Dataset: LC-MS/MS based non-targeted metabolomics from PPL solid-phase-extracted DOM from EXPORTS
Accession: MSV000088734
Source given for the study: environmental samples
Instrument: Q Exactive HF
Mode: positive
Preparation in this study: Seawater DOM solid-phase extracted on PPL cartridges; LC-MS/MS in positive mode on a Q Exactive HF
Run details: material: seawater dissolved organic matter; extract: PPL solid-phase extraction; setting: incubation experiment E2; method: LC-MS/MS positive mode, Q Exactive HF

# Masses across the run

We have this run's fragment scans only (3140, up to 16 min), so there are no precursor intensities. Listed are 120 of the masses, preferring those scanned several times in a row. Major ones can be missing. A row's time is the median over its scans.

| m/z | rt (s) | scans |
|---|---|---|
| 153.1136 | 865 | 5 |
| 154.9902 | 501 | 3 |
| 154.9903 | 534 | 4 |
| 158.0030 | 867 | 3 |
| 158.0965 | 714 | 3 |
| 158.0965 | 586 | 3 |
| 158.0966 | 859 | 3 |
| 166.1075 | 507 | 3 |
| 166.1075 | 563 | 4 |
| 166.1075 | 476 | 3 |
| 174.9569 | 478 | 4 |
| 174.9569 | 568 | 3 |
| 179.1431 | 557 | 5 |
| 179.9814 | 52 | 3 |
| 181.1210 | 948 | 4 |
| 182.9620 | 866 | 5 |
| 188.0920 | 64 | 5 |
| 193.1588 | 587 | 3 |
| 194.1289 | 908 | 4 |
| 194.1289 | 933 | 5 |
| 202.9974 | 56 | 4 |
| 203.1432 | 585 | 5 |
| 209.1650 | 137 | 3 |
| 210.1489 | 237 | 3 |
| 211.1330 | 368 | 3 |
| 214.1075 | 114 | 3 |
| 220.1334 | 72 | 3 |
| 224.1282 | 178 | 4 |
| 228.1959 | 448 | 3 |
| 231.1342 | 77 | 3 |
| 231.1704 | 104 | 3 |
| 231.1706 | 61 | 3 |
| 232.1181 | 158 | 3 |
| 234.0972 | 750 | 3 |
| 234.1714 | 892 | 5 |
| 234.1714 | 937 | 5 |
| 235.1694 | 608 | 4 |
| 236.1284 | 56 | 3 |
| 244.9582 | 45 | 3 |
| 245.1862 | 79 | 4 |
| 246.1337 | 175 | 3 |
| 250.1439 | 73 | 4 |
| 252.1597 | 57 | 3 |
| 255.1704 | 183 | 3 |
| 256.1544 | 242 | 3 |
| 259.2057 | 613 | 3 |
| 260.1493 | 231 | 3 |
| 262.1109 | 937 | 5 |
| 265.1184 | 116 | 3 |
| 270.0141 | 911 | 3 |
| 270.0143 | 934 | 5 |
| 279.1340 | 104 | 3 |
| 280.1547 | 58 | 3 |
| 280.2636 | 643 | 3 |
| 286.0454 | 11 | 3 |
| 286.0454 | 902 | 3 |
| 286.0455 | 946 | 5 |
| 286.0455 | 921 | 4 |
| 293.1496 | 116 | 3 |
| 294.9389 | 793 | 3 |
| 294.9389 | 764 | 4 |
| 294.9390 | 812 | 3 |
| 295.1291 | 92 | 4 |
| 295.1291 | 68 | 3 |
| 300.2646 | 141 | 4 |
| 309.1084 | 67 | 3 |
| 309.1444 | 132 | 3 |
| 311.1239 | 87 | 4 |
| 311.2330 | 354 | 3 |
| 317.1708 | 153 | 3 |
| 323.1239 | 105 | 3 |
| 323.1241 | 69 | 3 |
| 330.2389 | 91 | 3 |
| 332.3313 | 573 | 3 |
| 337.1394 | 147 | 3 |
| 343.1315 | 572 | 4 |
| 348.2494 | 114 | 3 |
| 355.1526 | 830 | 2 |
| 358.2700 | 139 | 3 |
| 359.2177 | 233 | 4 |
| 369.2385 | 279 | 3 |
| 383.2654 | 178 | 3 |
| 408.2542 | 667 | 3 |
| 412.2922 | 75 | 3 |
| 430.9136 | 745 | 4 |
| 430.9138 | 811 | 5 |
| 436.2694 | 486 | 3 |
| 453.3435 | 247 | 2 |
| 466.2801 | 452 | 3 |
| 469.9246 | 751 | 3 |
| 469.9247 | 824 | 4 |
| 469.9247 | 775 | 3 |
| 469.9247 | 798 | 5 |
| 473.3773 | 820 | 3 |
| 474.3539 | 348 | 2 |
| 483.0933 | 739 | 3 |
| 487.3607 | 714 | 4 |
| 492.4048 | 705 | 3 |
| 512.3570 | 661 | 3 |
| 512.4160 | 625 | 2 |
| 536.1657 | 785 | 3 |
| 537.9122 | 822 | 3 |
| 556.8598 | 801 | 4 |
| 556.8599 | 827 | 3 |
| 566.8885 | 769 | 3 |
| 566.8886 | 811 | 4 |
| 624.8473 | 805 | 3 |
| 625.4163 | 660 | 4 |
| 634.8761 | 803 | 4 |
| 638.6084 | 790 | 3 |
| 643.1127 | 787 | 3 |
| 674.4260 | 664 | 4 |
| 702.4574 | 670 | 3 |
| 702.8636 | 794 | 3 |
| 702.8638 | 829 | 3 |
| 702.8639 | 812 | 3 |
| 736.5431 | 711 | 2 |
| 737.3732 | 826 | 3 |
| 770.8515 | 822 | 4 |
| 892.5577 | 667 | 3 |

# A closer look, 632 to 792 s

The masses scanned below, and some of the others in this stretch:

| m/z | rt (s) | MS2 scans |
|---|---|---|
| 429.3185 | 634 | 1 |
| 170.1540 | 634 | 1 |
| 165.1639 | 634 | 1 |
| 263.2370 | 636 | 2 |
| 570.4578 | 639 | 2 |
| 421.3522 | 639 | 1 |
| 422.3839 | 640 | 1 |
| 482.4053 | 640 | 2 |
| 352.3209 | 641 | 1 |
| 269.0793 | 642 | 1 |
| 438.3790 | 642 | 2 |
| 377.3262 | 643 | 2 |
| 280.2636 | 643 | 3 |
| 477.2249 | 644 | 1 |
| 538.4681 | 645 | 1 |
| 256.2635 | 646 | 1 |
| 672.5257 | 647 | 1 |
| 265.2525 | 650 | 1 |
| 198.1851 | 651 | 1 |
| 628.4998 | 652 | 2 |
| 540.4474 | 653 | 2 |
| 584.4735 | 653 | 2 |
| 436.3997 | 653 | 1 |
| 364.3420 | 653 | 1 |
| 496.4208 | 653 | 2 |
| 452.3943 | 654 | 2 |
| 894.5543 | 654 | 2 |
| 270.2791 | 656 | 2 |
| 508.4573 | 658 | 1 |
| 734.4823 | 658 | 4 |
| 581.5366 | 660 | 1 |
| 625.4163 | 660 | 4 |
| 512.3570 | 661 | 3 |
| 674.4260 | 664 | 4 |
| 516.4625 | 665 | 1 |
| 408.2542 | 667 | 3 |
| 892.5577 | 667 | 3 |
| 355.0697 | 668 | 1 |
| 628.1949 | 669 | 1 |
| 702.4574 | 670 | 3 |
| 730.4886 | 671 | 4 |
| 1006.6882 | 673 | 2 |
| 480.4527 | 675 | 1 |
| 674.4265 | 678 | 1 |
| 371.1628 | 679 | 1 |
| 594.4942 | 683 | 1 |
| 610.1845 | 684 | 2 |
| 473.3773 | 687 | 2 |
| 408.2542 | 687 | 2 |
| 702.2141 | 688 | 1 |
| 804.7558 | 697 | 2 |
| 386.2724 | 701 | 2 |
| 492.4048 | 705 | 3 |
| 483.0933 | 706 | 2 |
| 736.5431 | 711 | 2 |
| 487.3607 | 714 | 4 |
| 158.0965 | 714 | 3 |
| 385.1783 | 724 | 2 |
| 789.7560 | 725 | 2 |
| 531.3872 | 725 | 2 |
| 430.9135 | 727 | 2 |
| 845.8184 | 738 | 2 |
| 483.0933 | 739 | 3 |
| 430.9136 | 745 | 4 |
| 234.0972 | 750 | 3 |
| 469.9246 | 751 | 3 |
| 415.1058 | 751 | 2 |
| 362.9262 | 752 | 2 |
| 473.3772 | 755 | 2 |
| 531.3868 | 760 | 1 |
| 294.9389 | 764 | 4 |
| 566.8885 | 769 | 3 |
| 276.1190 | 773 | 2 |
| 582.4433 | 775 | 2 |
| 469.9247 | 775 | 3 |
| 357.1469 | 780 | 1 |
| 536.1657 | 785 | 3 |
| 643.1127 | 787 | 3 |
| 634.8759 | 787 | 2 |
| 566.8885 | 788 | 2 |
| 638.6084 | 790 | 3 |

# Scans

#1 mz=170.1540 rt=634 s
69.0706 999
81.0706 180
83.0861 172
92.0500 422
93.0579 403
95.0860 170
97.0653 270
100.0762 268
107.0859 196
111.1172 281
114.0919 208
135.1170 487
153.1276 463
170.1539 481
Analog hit: 10-Hydroxydecanoic acid | O=C(O)CCCCCCCCCO | [M+H-H2O]+ | delta -0.9840 | +HN -O. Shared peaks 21, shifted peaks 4. That gives C10H20NO+. Probably O replaced by NH (such as acid to amide); the site is not known. Treat the relationship as a lead only.
Assigned peaks:
- 69.0706: C5H9+
- 81.0706: C6H9+ (loss of C4H11NO)
- 83.0861: C6H11+ (loss of C4H9NO)
- 95.0860: C7H11+ (loss of C3H9NO)
- 97.0653: C6H9O+ (loss of C4H11N)
- 100.0762: C5H10NO+ (loss of C5H10)
- 107.0859: C8H11+
- 111.1172: C8H15+ (loss of C2H5NO)
- 114.0919: C6H12NO+ (loss of C4H8)
- 135.1170: C10H15+ (loss of H2O + NH3)
- 153.1276: C10H17O+ (loss of NH3)
- 170.1539: C10H20NO+ (precursor)

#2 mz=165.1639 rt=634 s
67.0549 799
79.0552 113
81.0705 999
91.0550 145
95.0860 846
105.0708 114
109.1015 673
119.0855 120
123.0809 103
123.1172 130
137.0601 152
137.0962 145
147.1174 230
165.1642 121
Ion formula C12H21+; adduct and structure open. Estimated probability 1.00.
Assigned peaks:
- 67.0549: C5H7+ (loss of C7H14)
- 79.0552: C6H7+ (loss of C6H14)
- 81.0705: C6H9+ (loss of C6H12)
- 95.0860: C7H11+ (loss of C5H10)
- 109.1015: C8H13+ (loss of C4H8)
- 123.1172: C9H15+ (loss of C3H6)
- 165.1642: C12H21+ (precursor)
Chance of each structure for C12H22O [M+H-H2O]+:
- Geosmin, CC1CCCC2(C)CCCCC12O, p=0.06
- dodeca-3,5-dien-2-ol, CCCCCCC=CC=CC(C)O, p=0.06
- CCC=CC=CC(O)CCCCC (in silico), p=0.03
- not listed, p=0.85

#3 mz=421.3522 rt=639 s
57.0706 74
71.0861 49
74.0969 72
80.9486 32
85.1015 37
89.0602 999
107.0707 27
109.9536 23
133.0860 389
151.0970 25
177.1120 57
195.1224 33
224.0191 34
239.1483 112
Likely formula C23H48O6 ([M+H]+, ion C23H49O6+). Estimated probability 0.96. Likely class: Organooxygen compounds.
Assigned peaks:
- 57.0706: C4H9+
- 71.0861: C5H11+
Chance of each structure for C23H48O6 [M+H]+:
- 2-[2-[2-[2-(2-tridecoxyethoxy)ethoxy]ethoxy]ethoxy]ethanol, CCCCCCCCCCCCCOCCOCCOCCOCCOCCO, p=0.48
- not listed, p=0.52

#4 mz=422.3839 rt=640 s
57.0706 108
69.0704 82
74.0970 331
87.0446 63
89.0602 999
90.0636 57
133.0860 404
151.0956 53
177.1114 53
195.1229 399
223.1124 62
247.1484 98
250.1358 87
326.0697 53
Tentative composition C23H52NO5+. Estimated probability 0.80. Likely class: Organooxygen compounds.
Assigned peaks:
- 57.0706: C4H9+
- 69.0704: C5H9+
- 87.0446: C4H7O2+
- 195.1229: C8H19O5+

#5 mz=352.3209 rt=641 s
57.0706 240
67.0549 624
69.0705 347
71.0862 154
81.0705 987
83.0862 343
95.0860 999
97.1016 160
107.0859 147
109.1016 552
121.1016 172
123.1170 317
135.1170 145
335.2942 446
A weak lead: FA 22:3, C22H38O2, [M+NH4]+. Estimated probability 0.50.
Assigned peaks:
- 57.0706: C4H9+
- 67.0549: C5H7+
- 69.0705: C5H9+
- 71.0862: C5H11+
- 81.0705: C6H9+
- 83.0862: C6H11+
- 95.0860: C7H11+
- 97.1016: C7H13+
- 107.0859: C8H11+
- 109.1016: C8H13+
- 121.1016: C9H13+
- 123.1170: C9H15+
- 135.1170: C10H15+

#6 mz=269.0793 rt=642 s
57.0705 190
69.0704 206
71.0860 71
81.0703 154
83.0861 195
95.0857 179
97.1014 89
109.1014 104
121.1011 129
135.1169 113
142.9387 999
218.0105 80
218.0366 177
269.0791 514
Small ions: 109.1014 C8H13+, 97.1014 C7H13+, 95.0857 C7H11+, 83.0861 C6H11+, 81.0703 C6H9+, 71.0860 C5H11+, 69.0704 C5H9+, 57.0705 C4H9+. No confident formula. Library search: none.

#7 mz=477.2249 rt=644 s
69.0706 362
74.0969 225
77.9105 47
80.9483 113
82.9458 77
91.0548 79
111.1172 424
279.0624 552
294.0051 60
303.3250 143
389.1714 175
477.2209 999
Small ions: 111.1172 C8H15+, 91.0548 C7H7+, 74.0969 C4H12N+, 69.0706 C5H9+. No confident formula. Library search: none.

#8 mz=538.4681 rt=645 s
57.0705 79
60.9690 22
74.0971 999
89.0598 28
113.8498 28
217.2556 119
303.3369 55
Small ions: 74.0971 C4H12N+, 57.0705 C4H9+. No confident formula. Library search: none.

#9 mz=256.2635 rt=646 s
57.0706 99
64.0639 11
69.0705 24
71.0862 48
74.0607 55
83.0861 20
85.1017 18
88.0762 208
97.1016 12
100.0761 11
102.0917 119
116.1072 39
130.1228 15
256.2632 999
[M+H]+ of C16H33NO; probably Palmitamide, CCCCCCCCCCCCCCCC(N)=O or a near isomer. Estimated probability 0.88. Likely class: Fatty Acyls.
Assigned peaks:
- 57.0706: C4H9+
- 69.0705: C5H9+
- 71.0862: C5H11+
- 74.0607: C3H8NO+
- 83.0861: C6H11+
- 85.1017: C6H13+
- 88.0762: C4H10NO+
- 97.1016: C7H13+
- 100.0761: C5H10NO+
- 102.0917: C5H12NO+
- 116.1072: C6H14NO+
- 130.1228: C7H16NO+
- 256.2632: C16H34NO+ (precursor)

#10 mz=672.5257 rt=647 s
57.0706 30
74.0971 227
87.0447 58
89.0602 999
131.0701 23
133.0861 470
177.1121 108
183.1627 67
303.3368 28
Tentative composition C34H74NO11+. Estimated probability 0.87. Likely class: Organooxygen compounds.
Assigned peaks:
- 87.0447: C4H7O2+
- 89.0602: C4H9O2+
- 133.0861: C6H13O3+
- 177.1121: C8H17O4+

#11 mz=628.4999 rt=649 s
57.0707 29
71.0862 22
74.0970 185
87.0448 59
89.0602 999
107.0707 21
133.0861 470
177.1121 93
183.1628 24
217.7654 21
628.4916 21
[M+NH4]+ of C32H66O10; a weak lead is CCCCCCCCCCCCCCOCCOCCOCCOCCOCCOCCOCCOCCOCCO or something close to it. Estimated probability 0.53. Likely class: Organooxygen compounds.
Assigned peaks:
- 87.0448: C4H7O2+
- 89.0602: C4H9O2+
- 133.0861: C6H13O3+
- 177.1121: C8H17O4+

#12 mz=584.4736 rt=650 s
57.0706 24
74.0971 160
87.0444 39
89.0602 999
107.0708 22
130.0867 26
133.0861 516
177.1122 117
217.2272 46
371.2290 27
[M+NH4]+ of C30H62O9; a weak lead is CCCCCCCCCCCCCCOCCOCCOCCOCCOCCOCCOCCOCCO or something close to it. Estimated probability 0.59. Likely class: Organooxygen compounds.
Assigned peaks:
- 89.0602: C4H9O2+
- 133.0861: C6H13O3+
- 177.1122: C8H17O4+

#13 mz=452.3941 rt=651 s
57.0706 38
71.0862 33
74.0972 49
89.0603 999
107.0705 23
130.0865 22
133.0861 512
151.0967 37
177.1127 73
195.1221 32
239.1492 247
[M+NH4]+ of C24H50O6; probably CCCCCCCCCCCCCCOCCOCCOCCOCCOCCO or a near isomer. Estimated probability 0.75. Likely class: Organooxygen compounds.
Assigned peaks:
- 239.1492: C10H23O6+

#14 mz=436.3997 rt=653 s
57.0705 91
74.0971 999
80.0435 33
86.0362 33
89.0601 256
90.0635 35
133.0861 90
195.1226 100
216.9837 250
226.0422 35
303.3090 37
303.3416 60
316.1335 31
Tentative composition C24H54NO5+. Estimated probability 0.87. Likely class: Organooxygen compounds.
Assigned peaks:
- 57.0705: C4H9+
- 195.1226: C8H19O5+

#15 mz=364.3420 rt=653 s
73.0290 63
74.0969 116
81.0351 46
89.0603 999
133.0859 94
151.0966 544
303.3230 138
Likely formula C20H42O4 ([M+NH4]+, ion C20H46NO4+). Estimated probability 0.77. Likely class: Organooxygen compounds.
Assigned peaks:
- 73.0290: C3H5O2+
- 151.0966: C6H15O4+
Chance of each structure for C20H42O4 [M+NH4]+:
- 2-[2-(2-tetradecoxyethoxy)ethoxy]ethanol, CCCCCCCCCCCCCCOCCOCCOCCO, p=0.51
- 2-[2-(2-tetradecan-2-yloxyethoxy)ethoxy]ethanol, CCCCCCCCCCCCC(C)OCCOCCOCCO, p=0.05
- not listed, p=0.44

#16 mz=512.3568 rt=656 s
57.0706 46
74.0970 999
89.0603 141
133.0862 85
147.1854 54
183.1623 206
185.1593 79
Small ions: 133.0862 C6H13O3+, 89.0603 C4H9O2+, 74.0970 C4H12N+. Candidate ion formulas, none certain: C28H50NO7+ 0.22. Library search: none.

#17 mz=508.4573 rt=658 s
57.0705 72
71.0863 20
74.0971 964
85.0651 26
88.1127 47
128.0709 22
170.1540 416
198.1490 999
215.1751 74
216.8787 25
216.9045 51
Tentative composition C28H62NO6+. This ion alone may not settle the call. Estimated probability 0.65.
Assigned peaks:
- 57.0705: C4H9+
- 74.0971: C4H12N+
- 88.1127: C5H14N+
- 170.1540: C10H20NO+
- 198.1490: C11H20NO2+

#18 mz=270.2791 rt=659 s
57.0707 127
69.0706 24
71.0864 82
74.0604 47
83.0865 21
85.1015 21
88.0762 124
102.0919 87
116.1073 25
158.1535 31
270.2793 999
[M+H]+ of C17H35NO; a weak lead is Heptadecanamide, CCCCCCCCCCCCCCCCC(N)=O or something close to it. Estimated probability 0.59. Likely class: Fatty Acyls.
Assigned peaks:
- 57.0707: C4H9+
- 69.0706: C5H9+
- 71.0864: C5H11+
- 74.0604: C3H8NO+
- 83.0865: C6H11+
- 85.1015: C6H13+
- 88.0762: C4H10NO+
- 102.0919: C5H12NO+
- 116.1073: C6H14NO+
- 158.1535: C9H20NO+
- 270.2793: C17H36NO+ (precursor)

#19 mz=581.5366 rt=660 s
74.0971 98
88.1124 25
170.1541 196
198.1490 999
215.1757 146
Candidate ion formulas, none certain: C34H69N4O3+ 0.68. The first would be C34H68N4O3 as [M+H]+. If C34H69N4O3+: fragments: 215.1757 C11H23N2O2+, 198.1490 C11H20NO2+, 170.1541 C10H20NO+, 74.0971 C4H12N+. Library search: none.

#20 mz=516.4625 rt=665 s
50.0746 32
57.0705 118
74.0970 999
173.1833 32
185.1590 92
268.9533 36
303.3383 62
Tentative composition C30H62NO5+. A better scan would help confirm this. Estimated probability 0.81.
Assigned peaks:
- 57.0705: C4H9+
- 74.0970: C4H12N+

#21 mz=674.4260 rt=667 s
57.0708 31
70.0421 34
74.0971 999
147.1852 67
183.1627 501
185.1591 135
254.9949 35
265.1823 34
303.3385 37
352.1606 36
Small ions: 74.0971 C4H12N+. Candidate ion formulas, none certain: C38H60NO9+ 0.34. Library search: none.

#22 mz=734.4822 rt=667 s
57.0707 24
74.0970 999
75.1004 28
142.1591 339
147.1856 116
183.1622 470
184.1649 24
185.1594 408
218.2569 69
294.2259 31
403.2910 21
Small ions: 142.1591 C9H20N+, 74.0970 C4H12N+. No confident formula. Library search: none.

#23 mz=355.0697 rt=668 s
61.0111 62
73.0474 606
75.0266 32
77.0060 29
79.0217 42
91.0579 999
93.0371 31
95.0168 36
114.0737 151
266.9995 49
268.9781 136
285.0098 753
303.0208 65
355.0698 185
Likely siloxane background ion. Estimated probability 0.95.

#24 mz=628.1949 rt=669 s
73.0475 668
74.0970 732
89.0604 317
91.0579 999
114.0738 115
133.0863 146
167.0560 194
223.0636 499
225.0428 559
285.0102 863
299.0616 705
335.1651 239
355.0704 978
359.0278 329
Likely siloxane background ion. Estimated probability 0.95.

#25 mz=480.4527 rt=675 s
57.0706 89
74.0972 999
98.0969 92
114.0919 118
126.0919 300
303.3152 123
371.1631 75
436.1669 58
Small ions: 126.0919 C7H12NO+, 114.0919 C6H12NO+, 98.0969 C6H12N+, 74.0972 C4H12N+. Candidate ion formulas, none certain: C29H58N3O2+ 0.46. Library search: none.

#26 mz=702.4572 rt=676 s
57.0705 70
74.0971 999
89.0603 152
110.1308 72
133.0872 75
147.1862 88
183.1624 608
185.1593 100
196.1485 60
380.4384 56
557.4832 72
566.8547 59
Candidate ion formulas, none certain: C40H64NO9+ 0.53. The first would be C40H63NO9 as [M+H]+. If C40H64NO9+: assigned product ions: 74.0971 C4H12N+, 57.0705 C4H9+. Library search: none.

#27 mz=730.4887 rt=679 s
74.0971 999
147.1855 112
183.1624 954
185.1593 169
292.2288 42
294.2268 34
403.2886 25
Candidate ion formulas, none certain: C42H68NO9+ 0.54. The first would be C42H67NO9 as [M+H]+. If C42H68NO9+: peaks explained: 292.2288 C18H30NO2+, 74.0971 C4H12N+. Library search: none.

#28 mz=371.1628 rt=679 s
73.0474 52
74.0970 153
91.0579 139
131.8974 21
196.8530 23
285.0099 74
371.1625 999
Likely siloxane background ion. A better scan would help confirm this. Estimated probability 0.93.

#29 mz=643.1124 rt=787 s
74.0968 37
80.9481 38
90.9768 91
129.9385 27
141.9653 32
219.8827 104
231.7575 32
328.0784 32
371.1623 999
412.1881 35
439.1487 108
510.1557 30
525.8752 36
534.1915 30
Formula C23H29FN4O12S ([M+K]+), rings plus double bonds: 11. No structure assigned.

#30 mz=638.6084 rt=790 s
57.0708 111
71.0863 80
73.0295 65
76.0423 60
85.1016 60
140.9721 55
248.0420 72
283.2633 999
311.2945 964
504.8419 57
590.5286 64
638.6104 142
Ion formula C40H80NO4+; adduct and structure open. Estimated probability 0.95.
Assigned peaks:
- 57.0708: C4H9+
- 71.0863: C5H11+
- 73.0295: C3H5O2+
- 85.1016: C6H13+
- 283.2633: C18H35O2+
- 638.6104: C40H80NO4+ (precursor)

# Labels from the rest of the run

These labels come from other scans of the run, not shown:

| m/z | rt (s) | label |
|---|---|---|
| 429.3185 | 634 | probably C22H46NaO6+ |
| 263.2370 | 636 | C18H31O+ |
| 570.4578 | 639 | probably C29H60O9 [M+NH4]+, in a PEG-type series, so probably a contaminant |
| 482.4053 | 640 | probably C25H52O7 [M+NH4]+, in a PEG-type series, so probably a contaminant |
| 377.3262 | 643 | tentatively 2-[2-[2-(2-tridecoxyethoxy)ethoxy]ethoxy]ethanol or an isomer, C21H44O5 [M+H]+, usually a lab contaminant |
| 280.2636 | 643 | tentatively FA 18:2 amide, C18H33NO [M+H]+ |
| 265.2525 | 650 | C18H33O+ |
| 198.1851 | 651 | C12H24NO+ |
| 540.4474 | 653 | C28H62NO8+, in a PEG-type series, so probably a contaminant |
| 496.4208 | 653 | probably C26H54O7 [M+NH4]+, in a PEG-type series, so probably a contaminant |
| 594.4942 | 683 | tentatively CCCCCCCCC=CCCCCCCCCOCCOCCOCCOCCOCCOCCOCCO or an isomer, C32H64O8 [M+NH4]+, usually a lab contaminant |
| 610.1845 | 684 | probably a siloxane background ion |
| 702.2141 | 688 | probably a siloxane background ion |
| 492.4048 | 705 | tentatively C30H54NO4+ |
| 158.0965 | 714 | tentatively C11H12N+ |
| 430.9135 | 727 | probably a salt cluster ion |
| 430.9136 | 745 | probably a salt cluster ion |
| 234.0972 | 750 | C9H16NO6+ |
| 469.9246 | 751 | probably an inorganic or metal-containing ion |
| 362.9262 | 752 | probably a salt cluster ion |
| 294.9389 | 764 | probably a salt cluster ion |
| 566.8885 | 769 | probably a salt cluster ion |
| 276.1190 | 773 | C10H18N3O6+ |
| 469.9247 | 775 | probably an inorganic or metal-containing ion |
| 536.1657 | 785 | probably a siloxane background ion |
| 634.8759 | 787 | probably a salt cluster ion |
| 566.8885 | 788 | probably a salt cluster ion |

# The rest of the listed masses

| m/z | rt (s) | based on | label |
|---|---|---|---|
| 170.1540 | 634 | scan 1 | C10H20NO+ |
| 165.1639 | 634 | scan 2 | C12H21+ |
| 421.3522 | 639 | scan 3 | probably C23H48O6 [M+H]+ |
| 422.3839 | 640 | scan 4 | tentatively C23H52NO5+ |
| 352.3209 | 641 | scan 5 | tentatively FA 22:3, C22H38O2 [M+NH4]+ |
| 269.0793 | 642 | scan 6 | unknown |
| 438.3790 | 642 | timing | probably [M+NH4]+ of the molecule that gives 421.3522 (C23H48O6) |
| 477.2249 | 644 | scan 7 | unknown |
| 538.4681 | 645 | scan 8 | unknown |
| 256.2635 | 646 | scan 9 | likely Palmitamide or an isomer, C16H33NO [M+H]+, usually a lab contaminant |
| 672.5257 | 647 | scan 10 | tentatively C34H74NO11+, in a PEG-type series, so probably a contaminant |
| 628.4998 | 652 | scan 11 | tentatively CCCCCCCCCCCCCCOCCOCCOCCOCCOCCOCCOCCOCCOCCO or an isomer, C32H66O10 [M+NH4]+, usually a lab contaminant |
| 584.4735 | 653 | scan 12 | tentatively CCCCCCCCCCCCCCOCCOCCOCCOCCOCCOCCOCCOCCO or an isomer, C30H62O9 [M+NH4]+, usually a lab contaminant |
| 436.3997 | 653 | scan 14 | tentatively C24H54NO5+ |
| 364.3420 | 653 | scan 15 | probably C20H42O4 [M+NH4]+, in a PEG-type series, so probably a contaminant |
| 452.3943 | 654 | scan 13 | likely CCCCCCCCCCCCCCOCCOCCOCCOCCOCCO or an isomer, C24H50O6 [M+NH4]+, usually a lab contaminant |
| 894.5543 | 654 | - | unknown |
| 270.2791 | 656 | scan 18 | tentatively Heptadecanamide or an isomer, C17H35NO [M+H]+, usually a lab contaminant |
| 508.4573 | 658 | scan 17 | tentatively C28H62NO6+ |
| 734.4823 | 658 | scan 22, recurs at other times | unknown (perhaps background, or a peak's tail) |
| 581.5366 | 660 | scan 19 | unknown |
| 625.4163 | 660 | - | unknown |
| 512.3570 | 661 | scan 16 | unknown |
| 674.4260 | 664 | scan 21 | unknown |
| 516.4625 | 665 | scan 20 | tentatively C30H62NO5+ |
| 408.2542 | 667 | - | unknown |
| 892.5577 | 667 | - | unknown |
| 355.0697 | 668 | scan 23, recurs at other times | probably a siloxane background ion (perhaps background, or a peak's tail) |
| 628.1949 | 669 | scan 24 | probably a siloxane background ion |
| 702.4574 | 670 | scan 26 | unknown |
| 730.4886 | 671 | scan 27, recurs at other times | unknown (perhaps background, or a peak's tail) |
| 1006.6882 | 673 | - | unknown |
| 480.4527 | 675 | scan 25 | unknown |
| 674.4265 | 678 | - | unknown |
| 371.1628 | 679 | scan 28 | probably a siloxane background ion |
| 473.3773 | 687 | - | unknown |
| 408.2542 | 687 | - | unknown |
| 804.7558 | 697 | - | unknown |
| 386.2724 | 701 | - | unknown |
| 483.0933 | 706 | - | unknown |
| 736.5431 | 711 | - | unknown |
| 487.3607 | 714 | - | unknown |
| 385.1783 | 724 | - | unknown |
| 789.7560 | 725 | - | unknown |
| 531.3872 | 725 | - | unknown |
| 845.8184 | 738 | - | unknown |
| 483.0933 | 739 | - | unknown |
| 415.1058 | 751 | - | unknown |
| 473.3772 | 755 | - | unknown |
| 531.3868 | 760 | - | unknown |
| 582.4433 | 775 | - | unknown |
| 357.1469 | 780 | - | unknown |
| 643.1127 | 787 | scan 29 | probably C23H29FN4O12S [M+K]+ |
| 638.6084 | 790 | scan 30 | C40H80NO4+ |

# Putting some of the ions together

- At 639 s, 2 masses probably come from one molecule, C23H48O6: 421.3522 [M+H]+ and 438.3790 [M+NH4]+.